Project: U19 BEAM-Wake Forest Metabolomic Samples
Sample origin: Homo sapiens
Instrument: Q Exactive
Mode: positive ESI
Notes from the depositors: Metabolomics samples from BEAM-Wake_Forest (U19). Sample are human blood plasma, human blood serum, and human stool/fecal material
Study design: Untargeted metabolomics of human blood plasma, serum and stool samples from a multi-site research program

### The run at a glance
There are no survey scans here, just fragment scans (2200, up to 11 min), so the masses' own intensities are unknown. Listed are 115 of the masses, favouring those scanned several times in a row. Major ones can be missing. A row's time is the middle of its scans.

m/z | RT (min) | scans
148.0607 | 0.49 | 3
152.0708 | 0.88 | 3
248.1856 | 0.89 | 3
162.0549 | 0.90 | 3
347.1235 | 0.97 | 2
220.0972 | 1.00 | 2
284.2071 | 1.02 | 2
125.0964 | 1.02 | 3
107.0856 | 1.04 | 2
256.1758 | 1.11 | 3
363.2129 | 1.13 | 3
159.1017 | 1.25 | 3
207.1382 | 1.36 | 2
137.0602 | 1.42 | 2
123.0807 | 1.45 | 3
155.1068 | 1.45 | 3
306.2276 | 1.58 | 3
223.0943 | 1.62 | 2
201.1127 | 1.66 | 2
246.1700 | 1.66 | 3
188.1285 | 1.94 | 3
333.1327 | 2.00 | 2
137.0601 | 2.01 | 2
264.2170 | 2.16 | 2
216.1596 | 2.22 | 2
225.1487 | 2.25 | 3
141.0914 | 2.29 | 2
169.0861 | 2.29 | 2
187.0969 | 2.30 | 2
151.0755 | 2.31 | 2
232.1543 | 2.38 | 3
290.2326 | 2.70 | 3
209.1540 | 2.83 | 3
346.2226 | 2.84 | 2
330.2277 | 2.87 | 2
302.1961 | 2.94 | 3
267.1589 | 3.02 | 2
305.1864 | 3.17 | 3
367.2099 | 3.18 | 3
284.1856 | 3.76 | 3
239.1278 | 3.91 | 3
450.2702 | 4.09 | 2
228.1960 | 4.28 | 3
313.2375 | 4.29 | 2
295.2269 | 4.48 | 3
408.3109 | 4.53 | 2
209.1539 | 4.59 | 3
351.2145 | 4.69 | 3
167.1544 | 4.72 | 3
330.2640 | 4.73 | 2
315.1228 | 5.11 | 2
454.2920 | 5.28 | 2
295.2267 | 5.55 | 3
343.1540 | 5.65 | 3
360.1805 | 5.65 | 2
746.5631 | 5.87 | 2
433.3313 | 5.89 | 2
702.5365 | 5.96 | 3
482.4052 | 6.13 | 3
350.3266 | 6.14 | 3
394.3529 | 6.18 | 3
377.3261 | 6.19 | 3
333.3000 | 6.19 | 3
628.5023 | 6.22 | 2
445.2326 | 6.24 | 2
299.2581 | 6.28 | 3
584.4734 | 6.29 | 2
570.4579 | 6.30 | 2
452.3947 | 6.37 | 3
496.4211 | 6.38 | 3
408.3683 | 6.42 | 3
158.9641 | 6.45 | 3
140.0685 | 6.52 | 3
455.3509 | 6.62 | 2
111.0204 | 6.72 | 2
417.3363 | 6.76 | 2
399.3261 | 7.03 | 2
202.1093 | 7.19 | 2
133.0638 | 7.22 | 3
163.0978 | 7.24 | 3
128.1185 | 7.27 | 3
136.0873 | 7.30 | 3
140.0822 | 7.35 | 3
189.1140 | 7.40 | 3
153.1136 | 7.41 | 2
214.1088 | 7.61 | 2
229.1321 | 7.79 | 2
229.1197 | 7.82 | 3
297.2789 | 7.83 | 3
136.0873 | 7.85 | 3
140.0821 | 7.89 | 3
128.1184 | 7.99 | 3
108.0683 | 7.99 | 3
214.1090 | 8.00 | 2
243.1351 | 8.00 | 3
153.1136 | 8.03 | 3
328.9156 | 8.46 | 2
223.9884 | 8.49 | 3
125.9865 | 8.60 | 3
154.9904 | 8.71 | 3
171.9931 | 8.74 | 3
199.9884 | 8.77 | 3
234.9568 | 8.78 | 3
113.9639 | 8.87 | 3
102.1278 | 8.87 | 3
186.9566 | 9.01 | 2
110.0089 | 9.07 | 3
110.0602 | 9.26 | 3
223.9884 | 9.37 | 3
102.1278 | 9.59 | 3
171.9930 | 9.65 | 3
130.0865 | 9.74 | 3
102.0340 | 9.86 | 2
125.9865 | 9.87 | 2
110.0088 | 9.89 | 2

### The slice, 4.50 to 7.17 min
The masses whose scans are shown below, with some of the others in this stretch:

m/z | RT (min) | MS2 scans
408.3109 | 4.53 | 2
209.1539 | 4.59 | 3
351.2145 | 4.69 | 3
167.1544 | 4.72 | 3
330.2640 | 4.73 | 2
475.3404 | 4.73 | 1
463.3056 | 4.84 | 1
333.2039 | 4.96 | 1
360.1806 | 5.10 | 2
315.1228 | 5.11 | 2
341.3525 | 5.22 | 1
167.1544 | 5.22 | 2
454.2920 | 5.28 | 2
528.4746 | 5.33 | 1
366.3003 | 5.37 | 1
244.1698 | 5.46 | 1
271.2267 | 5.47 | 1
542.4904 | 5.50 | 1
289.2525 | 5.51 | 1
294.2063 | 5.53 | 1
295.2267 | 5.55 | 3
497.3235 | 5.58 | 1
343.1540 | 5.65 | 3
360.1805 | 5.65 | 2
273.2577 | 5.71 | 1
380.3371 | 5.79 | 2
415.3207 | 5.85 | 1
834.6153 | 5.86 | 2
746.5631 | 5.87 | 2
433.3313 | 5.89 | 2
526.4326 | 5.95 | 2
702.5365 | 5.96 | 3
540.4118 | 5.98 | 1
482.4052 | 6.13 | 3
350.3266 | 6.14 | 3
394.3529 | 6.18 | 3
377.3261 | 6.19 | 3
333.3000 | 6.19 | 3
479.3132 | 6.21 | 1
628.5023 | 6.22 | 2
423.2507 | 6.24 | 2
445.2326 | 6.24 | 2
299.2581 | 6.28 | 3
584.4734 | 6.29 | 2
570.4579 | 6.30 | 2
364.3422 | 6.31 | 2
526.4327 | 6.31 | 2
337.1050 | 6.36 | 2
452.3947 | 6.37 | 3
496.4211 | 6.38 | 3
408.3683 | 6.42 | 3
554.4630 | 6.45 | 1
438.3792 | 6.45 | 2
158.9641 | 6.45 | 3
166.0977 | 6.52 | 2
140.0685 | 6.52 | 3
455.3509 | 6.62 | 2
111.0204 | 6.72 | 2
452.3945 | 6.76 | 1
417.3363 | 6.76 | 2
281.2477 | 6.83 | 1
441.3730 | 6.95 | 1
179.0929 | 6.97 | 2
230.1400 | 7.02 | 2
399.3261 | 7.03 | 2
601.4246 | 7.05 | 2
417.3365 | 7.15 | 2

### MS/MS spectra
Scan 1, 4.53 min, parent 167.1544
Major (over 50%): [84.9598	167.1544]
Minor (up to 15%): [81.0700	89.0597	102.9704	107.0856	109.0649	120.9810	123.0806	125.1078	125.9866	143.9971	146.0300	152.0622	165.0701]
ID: Tentative composition C10H19N2+. This spectrum alone may not be enough to confirm it.

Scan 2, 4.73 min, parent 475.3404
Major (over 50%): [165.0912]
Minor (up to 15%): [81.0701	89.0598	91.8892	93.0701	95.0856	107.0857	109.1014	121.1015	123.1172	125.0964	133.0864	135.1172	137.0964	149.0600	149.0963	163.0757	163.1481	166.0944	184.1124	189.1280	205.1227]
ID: Composition C29H47O5+; not identified further. Class: Prenol lipids.
Peak formulas, by exact mass: 81.0701 C6H9+; 95.0856 C7H11+; 107.0857 C8H11+; 109.1014 C8H13+; 121.1015 C9H13+; 137.0964 C9H13O+; 149.0600 C9H9O2+; 149.0963 C10H13O+; 165.0912 C10H13O2+; 205.1227 C13H17O2+

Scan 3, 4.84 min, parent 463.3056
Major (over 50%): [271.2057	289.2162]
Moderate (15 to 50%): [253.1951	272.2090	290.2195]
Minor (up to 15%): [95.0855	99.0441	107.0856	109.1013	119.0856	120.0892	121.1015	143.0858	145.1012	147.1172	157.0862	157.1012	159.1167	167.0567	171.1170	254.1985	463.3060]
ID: Likely formula C27H42O6 ([M+H]+, ion C27H43O6+). Class: Steroids and steroid derivatives.
Peak formulas, by exact mass: 95.0855 C7H11+; 99.0441 C5H7O2+; 107.0856 C8H11+; 119.0856 C9H11+; 121.1015 C9H13+; 145.1012 C11H13+; 147.1172 C11H15+; 157.1012 C12H13+; 159.1167 C12H15+; 171.1170 C13H15+; 253.1951 C19H25+; 271.2057 C19H27O+ loss of C8H16O5; 289.2162 C19H29O2+ loss of C8H14O4; 463.3060 precursor

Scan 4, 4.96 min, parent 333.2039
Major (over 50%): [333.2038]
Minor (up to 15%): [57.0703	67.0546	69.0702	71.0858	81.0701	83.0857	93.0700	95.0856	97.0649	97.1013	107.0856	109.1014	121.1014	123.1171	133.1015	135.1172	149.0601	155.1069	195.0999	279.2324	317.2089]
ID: Composition C18H30NaO4+; not identified further. Another ion of the same compound would help confirm this.
Peak formulas, by exact mass: 57.0703 C4H9+; 67.0546 C5H7+; 69.0702 C5H9+; 71.0858 C5H11+; 81.0701 C6H9+; 83.0857 C6H11+; 93.0700 C7H9+; 95.0856 C7H11+; 97.0649 C6H9O+; 97.1013 C7H13+; 107.0856 C8H11+; 109.1014 C8H13+; 121.1014 C9H13+; 123.1171 C9H15+; 133.1015 C10H13+; 135.1172 C10H15+ loss of C8H15NaO4; 149.0601 C9H9O2+; 155.1069 C9H15O2+ loss of C9H15NaO2; 195.0999 C9H16NaO3+ loss of C9H14O; 333.2038 precursor

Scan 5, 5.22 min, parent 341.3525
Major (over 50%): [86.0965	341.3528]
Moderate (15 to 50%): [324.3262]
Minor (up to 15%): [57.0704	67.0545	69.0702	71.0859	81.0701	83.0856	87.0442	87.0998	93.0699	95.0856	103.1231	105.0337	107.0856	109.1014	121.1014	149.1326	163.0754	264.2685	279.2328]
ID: Likely formula C21H44N2O ([M+H]+, ion C21H45N2O+). Class: Fatty Acyls.
Chance of each structure for C21H44N2O [M+H]+: N-(5-aminopentyl)hexadecanamide, CCCCCCCCCCCCCCCC(=O)NCCCCCN (in silico) (0.11); other (0.89)
Peak formulas, by exact mass: 57.0704 C4H9+; 69.0702 C5H9+; 81.0701 C6H9+; 83.0856 C6H11+; 86.0965 C5H12N+; 95.0856 C7H11+; 103.1231 C5H15N2+; 107.0856 C8H11+; 109.1014 C8H13+; 264.2685 C18H34N+; 324.3262 C21H42NO+ loss of NH3; 341.3528 precursor

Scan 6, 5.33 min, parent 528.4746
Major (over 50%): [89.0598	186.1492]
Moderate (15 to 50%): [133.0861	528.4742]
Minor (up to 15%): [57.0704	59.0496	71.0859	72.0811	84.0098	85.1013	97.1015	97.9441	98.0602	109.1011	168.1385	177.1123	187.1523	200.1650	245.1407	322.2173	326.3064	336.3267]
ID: By mass alone: 168.1385 C10H18NO+, 133.0861 C6H13O3+, 98.0602 C5H8NO+, 89.0598 C4H9O2+, 85.1013 C6H13+, 72.0811 C4H10N+, 71.0859 C5H11+, 57.0704 C4H9+. No confident formula. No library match.

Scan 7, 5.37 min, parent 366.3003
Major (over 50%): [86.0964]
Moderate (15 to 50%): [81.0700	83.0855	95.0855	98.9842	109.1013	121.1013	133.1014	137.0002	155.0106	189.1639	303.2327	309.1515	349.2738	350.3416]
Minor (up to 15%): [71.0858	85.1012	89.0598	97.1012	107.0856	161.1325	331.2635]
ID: Composition C22H40NO3+; not identified further.
Peak formulas, by exact mass: 71.0858 C5H11+; 81.0700 C6H9+; 83.0855 C6H11+; 85.1012 C6H13+; 95.0855 C7H11+; 97.1012 C7H13+; 107.0856 C8H11+; 109.1013 C8H13+; 121.1013 C9H13+; 133.1014 C10H13+; 161.1325 C12H17+; 189.1639 C14H21+ loss of C8H19NO3; 303.2327 C20H31O2+; 331.2635 C22H35O2+ loss of H2O + NH3; 349.2738 C22H37O3+ loss of NH3

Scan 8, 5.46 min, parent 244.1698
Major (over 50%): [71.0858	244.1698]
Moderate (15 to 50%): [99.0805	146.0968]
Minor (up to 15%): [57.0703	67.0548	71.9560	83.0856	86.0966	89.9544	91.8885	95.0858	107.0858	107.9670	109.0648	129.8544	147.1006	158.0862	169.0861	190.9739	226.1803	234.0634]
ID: Likely formula C16H21NO ([M+H]+, ion C16H22NO+). Class: Indoles and derivatives.
Peak formulas, by exact mass: 57.0703 C4H9+ loss of C12H13NO; 67.0548 C5H7+ loss of C11H15NO; 71.0858 C5H11+ loss of C11H11NO; 83.0856 C6H11+ loss of C10H11NO; 86.0966 C5H12N+ loss of C11H10O; 95.0858 C7H11+ loss of C9H11NO; 99.0805 C6H11O+ loss of C10H11N; 107.0858 C8H11+ loss of C8H11NO; 109.0648 C7H9O+ loss of C9H13N; 146.0968 C10H12N+ loss of C6H10O; 244.1698 precursor

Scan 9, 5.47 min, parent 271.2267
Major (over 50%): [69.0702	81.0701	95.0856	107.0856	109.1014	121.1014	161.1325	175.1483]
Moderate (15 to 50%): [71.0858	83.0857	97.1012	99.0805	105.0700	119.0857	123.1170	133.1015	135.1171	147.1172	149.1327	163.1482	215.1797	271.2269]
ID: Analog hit: FA 18:2;O | [M+H]+ | delta -26.0157 | -C2H2. Likely C16H30O3, observed as [M+H]+. The link is tentative.
Peak formulas, by exact mass: 69.0702 C5H9+; 71.0858 C5H11+; 81.0701 C6H9+ loss of C10H22O3; 83.0857 C6H11+ loss of C10H20O3; 95.0856 C7H11+ loss of C9H20O3; 97.1012 C7H13+ loss of C9H18O3; 99.0805 C6H11O+ loss of C10H20O2; 105.0700 C8H9+; 107.0856 C8H11+; 109.1014 C8H13+ loss of C8H18O3; 119.0857 C9H11+; 121.1014 C9H13+; 123.1170 C9H15+ loss of C7H16O3; 133.1015 C10H13+; 135.1171 C10H15+; 147.1172 C11H15+; 149.1327 C11H17+; 271.2269 precursor

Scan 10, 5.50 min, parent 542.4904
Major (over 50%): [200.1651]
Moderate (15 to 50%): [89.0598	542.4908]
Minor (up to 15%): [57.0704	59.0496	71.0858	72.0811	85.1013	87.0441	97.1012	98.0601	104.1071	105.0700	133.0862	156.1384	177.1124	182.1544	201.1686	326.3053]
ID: Tentative composition C31H64N3O4+.
Peak formulas, by exact mass: 57.0704 C4H9+; 71.0858 C5H11+; 85.1013 C6H13+; 98.0601 C5H8NO+; 105.0700 C8H9+; 182.1544 C11H20NO+; 200.1651 C11H22NO2+; 326.3053 C20H40NO2+; 542.4908 precursor

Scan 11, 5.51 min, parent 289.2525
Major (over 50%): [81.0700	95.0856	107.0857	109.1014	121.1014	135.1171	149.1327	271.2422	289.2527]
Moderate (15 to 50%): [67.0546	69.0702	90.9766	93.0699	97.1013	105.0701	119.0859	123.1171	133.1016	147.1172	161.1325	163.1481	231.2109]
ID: Composition C20H33O+; not identified further.
Peak formulas, by exact mass: 67.0546 C5H7+; 69.0702 C5H9+; 81.0700 C6H9+; 93.0699 C7H9+ loss of C13H24O; 95.0856 C7H11+ loss of C13H22O; 97.1013 C7H13+ loss of C13H20O; 105.0701 C8H9+ loss of C12H24O; 107.0857 C8H11+ loss of C12H22O; 109.1014 C8H13+ loss of C12H20O; 119.0859 C9H11+ loss of C11H22O; 121.1014 C9H13+ loss of C11H20O; 123.1171 C9H15+ loss of C11H18O; 133.1016 C10H13+ loss of C10H20O; 135.1171 C10H15+ loss of C10H18O; 147.1172 C11H15+ loss of C9H18O; 149.1327 C11H17+ loss of C9H16O; 161.1325 C12H17+ loss of C8H16O; 163.1481 C12H19+ loss of C8H14O; 231.2109 C17H27+ loss of C3H6O; 271.2422 C20H31+ loss of H2O; 289.2527 precursor

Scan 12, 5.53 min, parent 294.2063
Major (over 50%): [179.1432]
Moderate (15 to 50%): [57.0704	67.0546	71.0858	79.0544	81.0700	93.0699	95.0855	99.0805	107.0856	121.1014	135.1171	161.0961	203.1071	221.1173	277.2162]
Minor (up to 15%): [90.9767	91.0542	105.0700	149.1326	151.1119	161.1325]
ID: Likely formula C17H24O3 ([M+NH4]+, ion C17H28NO3+).
Peak formulas, by exact mass: 57.0704 C4H9+; 67.0546 C5H7+; 71.0858 C5H11+; 79.0544 C6H7+; 81.0700 C6H9+; 91.0542 C7H7+; 93.0699 C7H9+; 95.0855 C7H11+ loss of C10H17NO3; 99.0805 C6H11O+ loss of C11H17NO2; 105.0700 C8H9+ loss of C9H19NO3; 107.0856 C8H11+ loss of C9H17NO3; 121.1014 C9H13+ loss of C8H15NO3; 135.1171 C10H15+ loss of C7H13NO3; 149.1326 C11H17+ loss of C6H11NO3; 151.1119 C10H15O+ loss of C7H13NO2; 161.0961 C11H13O+ loss of C6H15NO2; 161.1325 C12H17+ loss of C5H11NO3; 179.1432 C12H19O+ loss of C5H9NO2; 221.1173 C13H17O3+ loss of C4H11N

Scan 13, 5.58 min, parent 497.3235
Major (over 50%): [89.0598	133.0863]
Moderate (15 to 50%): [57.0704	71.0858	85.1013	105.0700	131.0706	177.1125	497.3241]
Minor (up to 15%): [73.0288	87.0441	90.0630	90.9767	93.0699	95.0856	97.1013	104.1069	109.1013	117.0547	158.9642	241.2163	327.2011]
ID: Tentative formulas, best first: C24H50O8P+, score 0.73; C26H45N2O7+, score 0.14. The first would be C24H49O8P as [M+H]+. Under C24H50O8P+: assigned ions: 241.2163 C15H29O2+, 177.1125 C8H17O4+, 133.0863 C6H13O3+, 131.0706 C6H11O3+, 117.0547 C5H9O3+, 109.1013 C8H13+, 105.0700 C8H9+, 97.1013 C7H13+, 95.0856 C7H11+, 93.0699 C7H9+, 89.0598 C4H9O2+, 87.0441 C4H7O2+, 85.1013 C6H13+, 73.0288 C3H5O2+, 71.0858 C5H11+, 57.0704 C4H9+. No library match.

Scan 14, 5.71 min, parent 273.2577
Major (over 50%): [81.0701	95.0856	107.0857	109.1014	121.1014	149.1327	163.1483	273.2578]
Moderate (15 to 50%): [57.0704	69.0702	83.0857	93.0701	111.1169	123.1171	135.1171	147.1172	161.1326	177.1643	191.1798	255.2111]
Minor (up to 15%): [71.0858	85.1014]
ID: Composition C20H33+; not identified further.
Peak formulas, by exact mass: 57.0704 C4H9+; 69.0702 C5H9+; 71.0858 C5H11+; 81.0701 C6H9+ loss of C14H24; 83.0857 C6H11+ loss of C14H22; 85.1014 C6H13+ loss of C14H20; 93.0701 C7H9+ loss of C13H24; 95.0856 C7H11+ loss of C13H22; 107.0857 C8H11+ loss of C12H22; 109.1014 C8H13+ loss of C12H20; 111.1169 C8H15+ loss of C12H18; 121.1014 C9H13+ loss of C11H20; 123.1171 C9H15+ loss of C11H18; 135.1171 C10H15+ loss of C10H18; 147.1172 C11H15+ loss of C9H18; 149.1327 C11H17+ loss of C9H16; 161.1326 C12H17+ loss of C8H16; 163.1483 C12H19+ loss of C8H14; 177.1643 C13H21+ loss of C7H12; 191.1798 C14H23+ loss of C6H10; 273.2578 precursor

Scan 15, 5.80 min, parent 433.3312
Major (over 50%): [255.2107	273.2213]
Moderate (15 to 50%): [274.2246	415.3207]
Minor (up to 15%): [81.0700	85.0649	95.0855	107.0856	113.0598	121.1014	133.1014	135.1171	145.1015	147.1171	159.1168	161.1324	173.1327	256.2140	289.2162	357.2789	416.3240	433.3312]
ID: [M+H]+ of C27H44O4; a weak lead is Barbourgenin, CC1C2C(CC3C4CCC5CC(O)CCC5(C)C4CCC32C)OC12CCC(CO)CO2 or something close to it.
Peak formulas, by exact mass: 85.0649 C5H9O+; 113.0598 C6H9O2+; 145.1015 C11H13+; 147.1171 C11H15+; 159.1168 C12H15+; 161.1324 C12H17+; 173.1327 C13H17+; 255.2107 C19H27+ loss of C8H18O4; 273.2213 C19H29O+ loss of C8H16O3; 289.2162 C19H29O2+ loss of C8H16O2; 357.2789 C24H37O2+ loss of C3H8O2; 415.3207 C27H43O3+ loss of H2O; 433.3312 precursor

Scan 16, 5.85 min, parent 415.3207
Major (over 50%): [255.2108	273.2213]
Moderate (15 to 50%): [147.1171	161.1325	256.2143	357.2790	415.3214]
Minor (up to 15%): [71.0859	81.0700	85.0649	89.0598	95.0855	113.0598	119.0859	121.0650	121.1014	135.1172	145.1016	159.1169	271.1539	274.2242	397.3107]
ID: Comes out with scan 15, and the two masses fit one molecule, C27H44O4, as [M+H]+ there and [M+H-H2O]+ here. That would make the ion C27H43O3+.
Peak formulas, by exact mass: 71.0859 C5H11+; 81.0700 C6H9+; 85.0649 C5H9O+; 95.0855 C7H11+; 113.0598 C6H9O2+; 119.0859 C9H11+; 121.0650 C8H9O+; 121.1014 C9H13+; 135.1172 C10H15+; 145.1016 C11H13+; 147.1171 C11H15+; 159.1169 C12H15+; 161.1325 C12H17+; 255.2108 C19H27+ loss of C8H16O3; 273.2213 C19H29O+ loss of C8H14O2; 357.2790 C24H37O2+ loss of C3H6O; 397.3107 C27H41O2+ loss of H2O; 415.3214 precursor

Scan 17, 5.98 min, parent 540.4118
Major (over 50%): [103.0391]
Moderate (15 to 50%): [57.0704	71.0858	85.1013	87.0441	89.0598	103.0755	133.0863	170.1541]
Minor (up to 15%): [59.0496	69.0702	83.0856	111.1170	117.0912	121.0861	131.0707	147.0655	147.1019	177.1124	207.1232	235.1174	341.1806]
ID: Composition C27H58NO9+; not identified further. Class: Carboxylic acids and derivatives.
Peak formulas, by exact mass: 57.0704 C4H9+; 59.0496 C3H7O+; 69.0702 C5H9+; 71.0858 C5H11+; 85.1013 C6H13+; 87.0441 C4H7O2+; 89.0598 C4H9O2+; 103.0391 C4H7O3+; 103.0755 C5H11O2+; 111.1170 C8H15+; 121.0861 C5H13O3+; 131.0707 C6H11O3+; 133.0863 C6H13O3+; 147.0655 C6H11O4+; 147.1019 C7H15O3+; 170.1541 C10H20NO+; 177.1124 C8H17O4+; 207.1232 C9H19O5+; 235.1174 C10H19O6+; 341.1806 C14H29O9+ loss of C13H29N

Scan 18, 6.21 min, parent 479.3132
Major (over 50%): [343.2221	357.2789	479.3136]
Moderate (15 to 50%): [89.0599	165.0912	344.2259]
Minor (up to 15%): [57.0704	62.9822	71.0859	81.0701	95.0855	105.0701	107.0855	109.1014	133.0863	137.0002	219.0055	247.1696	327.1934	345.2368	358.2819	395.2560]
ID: Tentative composition C29H44NaO4+. This spectrum alone may not be enough to confirm it.
Peak formulas, by exact mass: 57.0704 C4H9+; 71.0859 C5H11+; 81.0701 C6H9+; 95.0855 C7H11+; 105.0701 C8H9+; 107.0855 C8H11+; 109.1014 C8H13+; 165.0912 C10H13O2+; 247.1696 C16H23O2+; 327.1934 C19H28NaO3+ loss of C10H16O; 357.2789 C24H37O2+ loss of C5H7NaO2; 395.2560 C24H36NaO3+ loss of C5H8O; 479.3136 precursor

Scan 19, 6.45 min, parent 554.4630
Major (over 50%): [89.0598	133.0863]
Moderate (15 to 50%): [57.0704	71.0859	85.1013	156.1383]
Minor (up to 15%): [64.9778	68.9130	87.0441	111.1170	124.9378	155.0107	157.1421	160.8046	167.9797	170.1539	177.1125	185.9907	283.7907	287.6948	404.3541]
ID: Composition C29H64NO8+; not identified further.
Peak formulas, by exact mass: 57.0704 C4H9+; 71.0859 C5H11+; 85.1013 C6H13+; 87.0441 C4H7O2+; 111.1170 C8H15+; 156.1383 C9H18NO+; 170.1539 C10H20NO+

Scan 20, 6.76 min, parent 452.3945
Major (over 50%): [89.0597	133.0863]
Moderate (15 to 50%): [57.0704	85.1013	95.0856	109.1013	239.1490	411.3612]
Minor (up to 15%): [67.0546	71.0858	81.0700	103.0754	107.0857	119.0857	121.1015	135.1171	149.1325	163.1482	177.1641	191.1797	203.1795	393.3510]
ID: Tentative composition C24H54NO6+.
Chance of each structure for C24H50O6 [M+NH4]+: CCCCCCCCCCCCCCOCCOCCOCCOCCOCCO (0.31); other (0.69)
Peak formulas, by exact mass: 57.0704 C4H9+; 67.0546 C5H7+; 71.0858 C5H11+; 81.0700 C6H9+; 85.1013 C6H13+; 95.0856 C7H11+; 103.0754 C5H11O2+; 107.0857 C8H11+; 109.1013 C8H13+; 119.0857 C9H11+; 121.1015 C9H13+; 135.1171 C10H15+; 149.1325 C11H17+; 163.1482 C12H19+; 177.1641 C13H21+; 191.1797 C14H23+; 203.1795 C15H23+; 239.1490 C10H23O6+

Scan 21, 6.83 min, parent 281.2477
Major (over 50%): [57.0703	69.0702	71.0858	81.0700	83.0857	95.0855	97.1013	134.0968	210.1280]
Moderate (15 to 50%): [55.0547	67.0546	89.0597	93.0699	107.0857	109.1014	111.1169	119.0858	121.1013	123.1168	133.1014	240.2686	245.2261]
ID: Composition C18H33O2+; not identified further.
Peak formulas, by exact mass: 55.0547 C4H7+; 57.0703 C4H9+; 67.0546 C5H7+; 69.0702 C5H9+; 71.0858 C5H11+; 81.0700 C6H9+; 83.0857 C6H11+ loss of C12H22O2; 93.0699 C7H9+ loss of C11H24O2; 95.0855 C7H11+ loss of C11H22O2; 97.1013 C7H13+ loss of C11H20O2; 107.0857 C8H11+ loss of C10H22O2; 109.1014 C8H13+ loss of C10H20O2; 111.1169 C8H15+ loss of C10H18O2; 119.0858 C9H11+; 121.1013 C9H13+ loss of C9H20O2; 123.1168 C9H15+ loss of C9H18O2; 133.1014 C10H13+; 245.2261 C18H29+ loss of 2 H2O

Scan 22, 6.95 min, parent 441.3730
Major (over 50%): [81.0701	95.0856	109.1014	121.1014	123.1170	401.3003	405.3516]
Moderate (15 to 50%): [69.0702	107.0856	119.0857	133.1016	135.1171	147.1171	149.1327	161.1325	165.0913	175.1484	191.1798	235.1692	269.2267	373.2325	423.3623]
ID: Likely formula C30H48O2 ([M+H]+, ion C30H49O2+). Class: Prenol lipids.
Chance of each structure for C30H48O2 [M+H]+: allobetulone, CC1(C)CCC23CCC4(C)C(CCC5C6(C)CCC(=O)C(C)(C)C6CCC54C)C2C1OC3 (0.08); Canophyllal, CC1C(=O)CCC2C1(C)CCC1C2(C)CCC2(C)C3CC(C)(C)CCC3(C=O)CCC12C (0.06); other (0.86)
Peak formulas, by exact mass: 69.0702 C5H9+; 81.0701 C6H9+; 95.0856 C7H11+; 107.0856 C8H11+; 109.1014 C8H13+; 119.0857 C9H11+; 121.1014 C9H13+; 123.1170 C9H15+; 133.1016 C10H13+; 135.1171 C10H15+; 147.1171 C11H15+; 149.1327 C11H17+; 161.1325 C12H17+; 165.0913 C10H13O2+; 175.1484 C13H19+; 191.1798 C14H23+; 235.1692 C15H23O2+; 269.2267 C20H29+ loss of C10H20O2; 405.3516 C30H45+ loss of 2 H2O; 423.3623 C30H47O+ loss of H2O

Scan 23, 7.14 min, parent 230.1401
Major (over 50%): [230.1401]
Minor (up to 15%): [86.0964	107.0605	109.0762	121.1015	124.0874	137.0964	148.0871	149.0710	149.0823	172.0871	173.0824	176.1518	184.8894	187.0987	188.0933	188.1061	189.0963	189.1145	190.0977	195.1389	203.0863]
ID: Tentative composition C12H16N5+. This scan alone may not settle the call.
Peak formulas, by exact mass: 86.0964 C5H12N+ loss of C7H4N4; 107.0605 C6H7N2+ loss of C6H9N3; 109.0762 C6H9N2+ loss of C6H7N3; 121.1015 C9H13+ loss of C3H3N5; 124.0874 C6H10N3+ loss of C6H6N2; 148.0871 C8H10N3+ loss of C4H6N2; 149.0823 C7H9N4+ loss of C5H7N; 172.0871 C10H10N3+ loss of C2H6N2; 173.0824 C9H9N4+ loss of C3H7N; 187.0987 C10H11N4+ loss of C2H5N; 188.0933 C9H10N5+ loss of C3H6; 188.1061 C10H12N4+•; 189.1145 C10H13N4+ loss of C2H3N; 230.1401 precursor

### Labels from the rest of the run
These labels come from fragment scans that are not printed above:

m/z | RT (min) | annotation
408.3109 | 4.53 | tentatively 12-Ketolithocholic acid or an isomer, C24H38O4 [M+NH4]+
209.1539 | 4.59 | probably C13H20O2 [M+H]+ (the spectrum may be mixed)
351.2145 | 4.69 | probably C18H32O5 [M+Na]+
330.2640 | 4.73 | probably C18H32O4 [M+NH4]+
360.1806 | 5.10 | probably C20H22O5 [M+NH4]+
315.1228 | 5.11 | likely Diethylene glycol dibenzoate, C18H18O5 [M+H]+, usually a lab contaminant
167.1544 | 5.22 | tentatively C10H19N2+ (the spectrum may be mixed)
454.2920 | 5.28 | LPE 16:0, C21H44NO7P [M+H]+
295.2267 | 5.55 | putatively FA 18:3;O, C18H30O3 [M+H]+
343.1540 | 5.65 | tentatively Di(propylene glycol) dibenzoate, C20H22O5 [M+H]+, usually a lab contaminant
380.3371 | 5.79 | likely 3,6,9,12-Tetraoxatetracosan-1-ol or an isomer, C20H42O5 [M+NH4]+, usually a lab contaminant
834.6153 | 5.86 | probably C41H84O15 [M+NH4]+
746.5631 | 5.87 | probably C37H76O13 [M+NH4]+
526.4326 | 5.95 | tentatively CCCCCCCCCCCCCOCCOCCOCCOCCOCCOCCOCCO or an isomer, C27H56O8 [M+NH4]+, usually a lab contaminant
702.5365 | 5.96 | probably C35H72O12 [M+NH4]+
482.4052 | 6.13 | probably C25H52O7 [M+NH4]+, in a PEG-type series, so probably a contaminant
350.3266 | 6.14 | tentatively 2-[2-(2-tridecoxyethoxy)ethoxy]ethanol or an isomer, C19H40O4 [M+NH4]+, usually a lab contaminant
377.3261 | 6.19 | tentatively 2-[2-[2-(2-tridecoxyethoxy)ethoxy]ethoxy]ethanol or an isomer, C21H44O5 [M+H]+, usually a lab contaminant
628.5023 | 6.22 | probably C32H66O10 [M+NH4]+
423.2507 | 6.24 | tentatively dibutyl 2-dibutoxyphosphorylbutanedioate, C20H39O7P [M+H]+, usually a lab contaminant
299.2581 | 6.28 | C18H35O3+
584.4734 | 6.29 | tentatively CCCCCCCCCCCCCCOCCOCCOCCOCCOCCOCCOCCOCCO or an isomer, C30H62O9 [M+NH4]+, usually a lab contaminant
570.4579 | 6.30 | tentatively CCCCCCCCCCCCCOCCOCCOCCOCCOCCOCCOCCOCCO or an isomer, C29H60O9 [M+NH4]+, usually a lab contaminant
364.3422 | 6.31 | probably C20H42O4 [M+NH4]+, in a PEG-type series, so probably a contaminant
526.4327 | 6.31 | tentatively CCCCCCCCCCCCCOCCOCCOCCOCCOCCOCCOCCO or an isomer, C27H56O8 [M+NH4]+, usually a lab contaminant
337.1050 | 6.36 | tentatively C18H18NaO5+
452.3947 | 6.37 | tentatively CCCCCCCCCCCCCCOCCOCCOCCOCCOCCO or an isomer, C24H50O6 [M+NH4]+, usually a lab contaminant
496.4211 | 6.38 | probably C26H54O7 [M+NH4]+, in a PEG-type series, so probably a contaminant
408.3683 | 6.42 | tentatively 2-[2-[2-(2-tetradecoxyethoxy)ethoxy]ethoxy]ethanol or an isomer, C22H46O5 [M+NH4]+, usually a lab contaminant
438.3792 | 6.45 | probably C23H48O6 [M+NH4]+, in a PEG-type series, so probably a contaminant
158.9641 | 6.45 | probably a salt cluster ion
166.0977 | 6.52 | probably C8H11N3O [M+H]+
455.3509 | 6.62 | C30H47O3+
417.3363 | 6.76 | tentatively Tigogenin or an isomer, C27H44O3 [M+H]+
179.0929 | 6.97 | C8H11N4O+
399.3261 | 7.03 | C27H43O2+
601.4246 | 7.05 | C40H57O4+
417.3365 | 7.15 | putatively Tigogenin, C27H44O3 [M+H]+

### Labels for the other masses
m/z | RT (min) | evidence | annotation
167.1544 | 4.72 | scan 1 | tentatively C10H19N2+
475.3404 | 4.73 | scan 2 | C29H47O5+
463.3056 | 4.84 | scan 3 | probably C27H42O6 [M+H]+
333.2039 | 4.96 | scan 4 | probably C18H30NaO4+
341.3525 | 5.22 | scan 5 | probably C21H44N2O [M+H]+
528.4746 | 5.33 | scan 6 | unlabelled
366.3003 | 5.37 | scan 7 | C22H40NO3+
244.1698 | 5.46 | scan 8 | probably C16H21NO [M+H]+
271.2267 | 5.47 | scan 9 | probably C16H30O3 [M+H]+
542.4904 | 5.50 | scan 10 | tentatively C31H64N3O4+
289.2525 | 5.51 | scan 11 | C20H33O+
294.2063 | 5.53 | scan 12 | probably C17H24O3 [M+NH4]+
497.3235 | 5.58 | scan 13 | unlabelled
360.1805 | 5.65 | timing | probably [M+NH4]+ of the molecule that gives 343.1540 (tentatively Di(propylene glycol) dibenzoate), usually a lab contaminant
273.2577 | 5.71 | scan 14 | C20H33+
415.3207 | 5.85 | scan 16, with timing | probably [M+H-H2O]+ of the molecule that gives 433.3313 (tentatively Barbourgenin or an isomer)
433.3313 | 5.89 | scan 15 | tentatively Barbourgenin or an isomer, C27H44O4 [M+H]+
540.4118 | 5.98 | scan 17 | C27H58NO9+, in a PEG-type series, so probably a contaminant
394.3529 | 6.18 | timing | probably [M+NH4]+ of the molecule that gives 377.3261 (C21H44O5), usually a lab contaminant
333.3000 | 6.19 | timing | probably [M+H]+ of the molecule that gives 350.3266 (tentatively 2-[2-(2-tridecoxyethoxy)ethoxy]ethanol or an isomer), usually a lab contaminant
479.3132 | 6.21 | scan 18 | tentatively C29H44NaO4+
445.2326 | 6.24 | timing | probably [M+Na]+ of the molecule that gives 423.2507 (tentatively dibutyl 2-dibutoxyphosphorylbutanedioate), usually a lab contaminant
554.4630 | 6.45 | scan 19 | C29H64NO8+
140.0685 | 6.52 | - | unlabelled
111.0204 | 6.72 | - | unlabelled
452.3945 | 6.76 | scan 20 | tentatively C24H54NO6+, in a PEG-type series, so probably a contaminant
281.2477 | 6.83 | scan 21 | C18H33O2+
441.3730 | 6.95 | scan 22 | probably C30H48O2 [M+H]+
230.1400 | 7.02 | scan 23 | tentatively C12H16N5+

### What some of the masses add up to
- At 5.65 min, 2 masses probably come from one molecule, tentatively Di(propylene glycol) dibenzoate (C20H22O5), usually a lab contaminant: 343.1540 [M+H]+ and 360.1805 [M+NH4]+.
- At 5.89 min, 2 masses probably come from one molecule, tentatively Barbourgenin or an isomer (C27H44O4): 433.3313 [M+H]+ and 415.3207 [M+H-H2O]+.
- At 6.14 min, 2 masses probably come from one molecule, tentatively 2-[2-(2-tridecoxyethoxy)ethoxy]ethanol or an isomer (C19H40O4), usually a lab contaminant: 350.3266 [M+NH4]+ and 333.3000 [M+H]+.
- At 6.19 min, 2 masses probably come from one molecule, tentatively 2-[2-[2-(2-tridecoxyethoxy)ethoxy]ethoxy]ethanol or an isomer (C21H44O5), usually a lab contaminant: 377.3261 [M+H]+ and 394.3529 [M+NH4]+.
- At 6.24 min, 2 masses probably come from one molecule, tentatively dibutyl 2-dibutoxyphosphorylbutanedioate (C20H39O7P), usually a lab contaminant: 423.2507 [M+H]+ and 445.2326 [M+Na]+.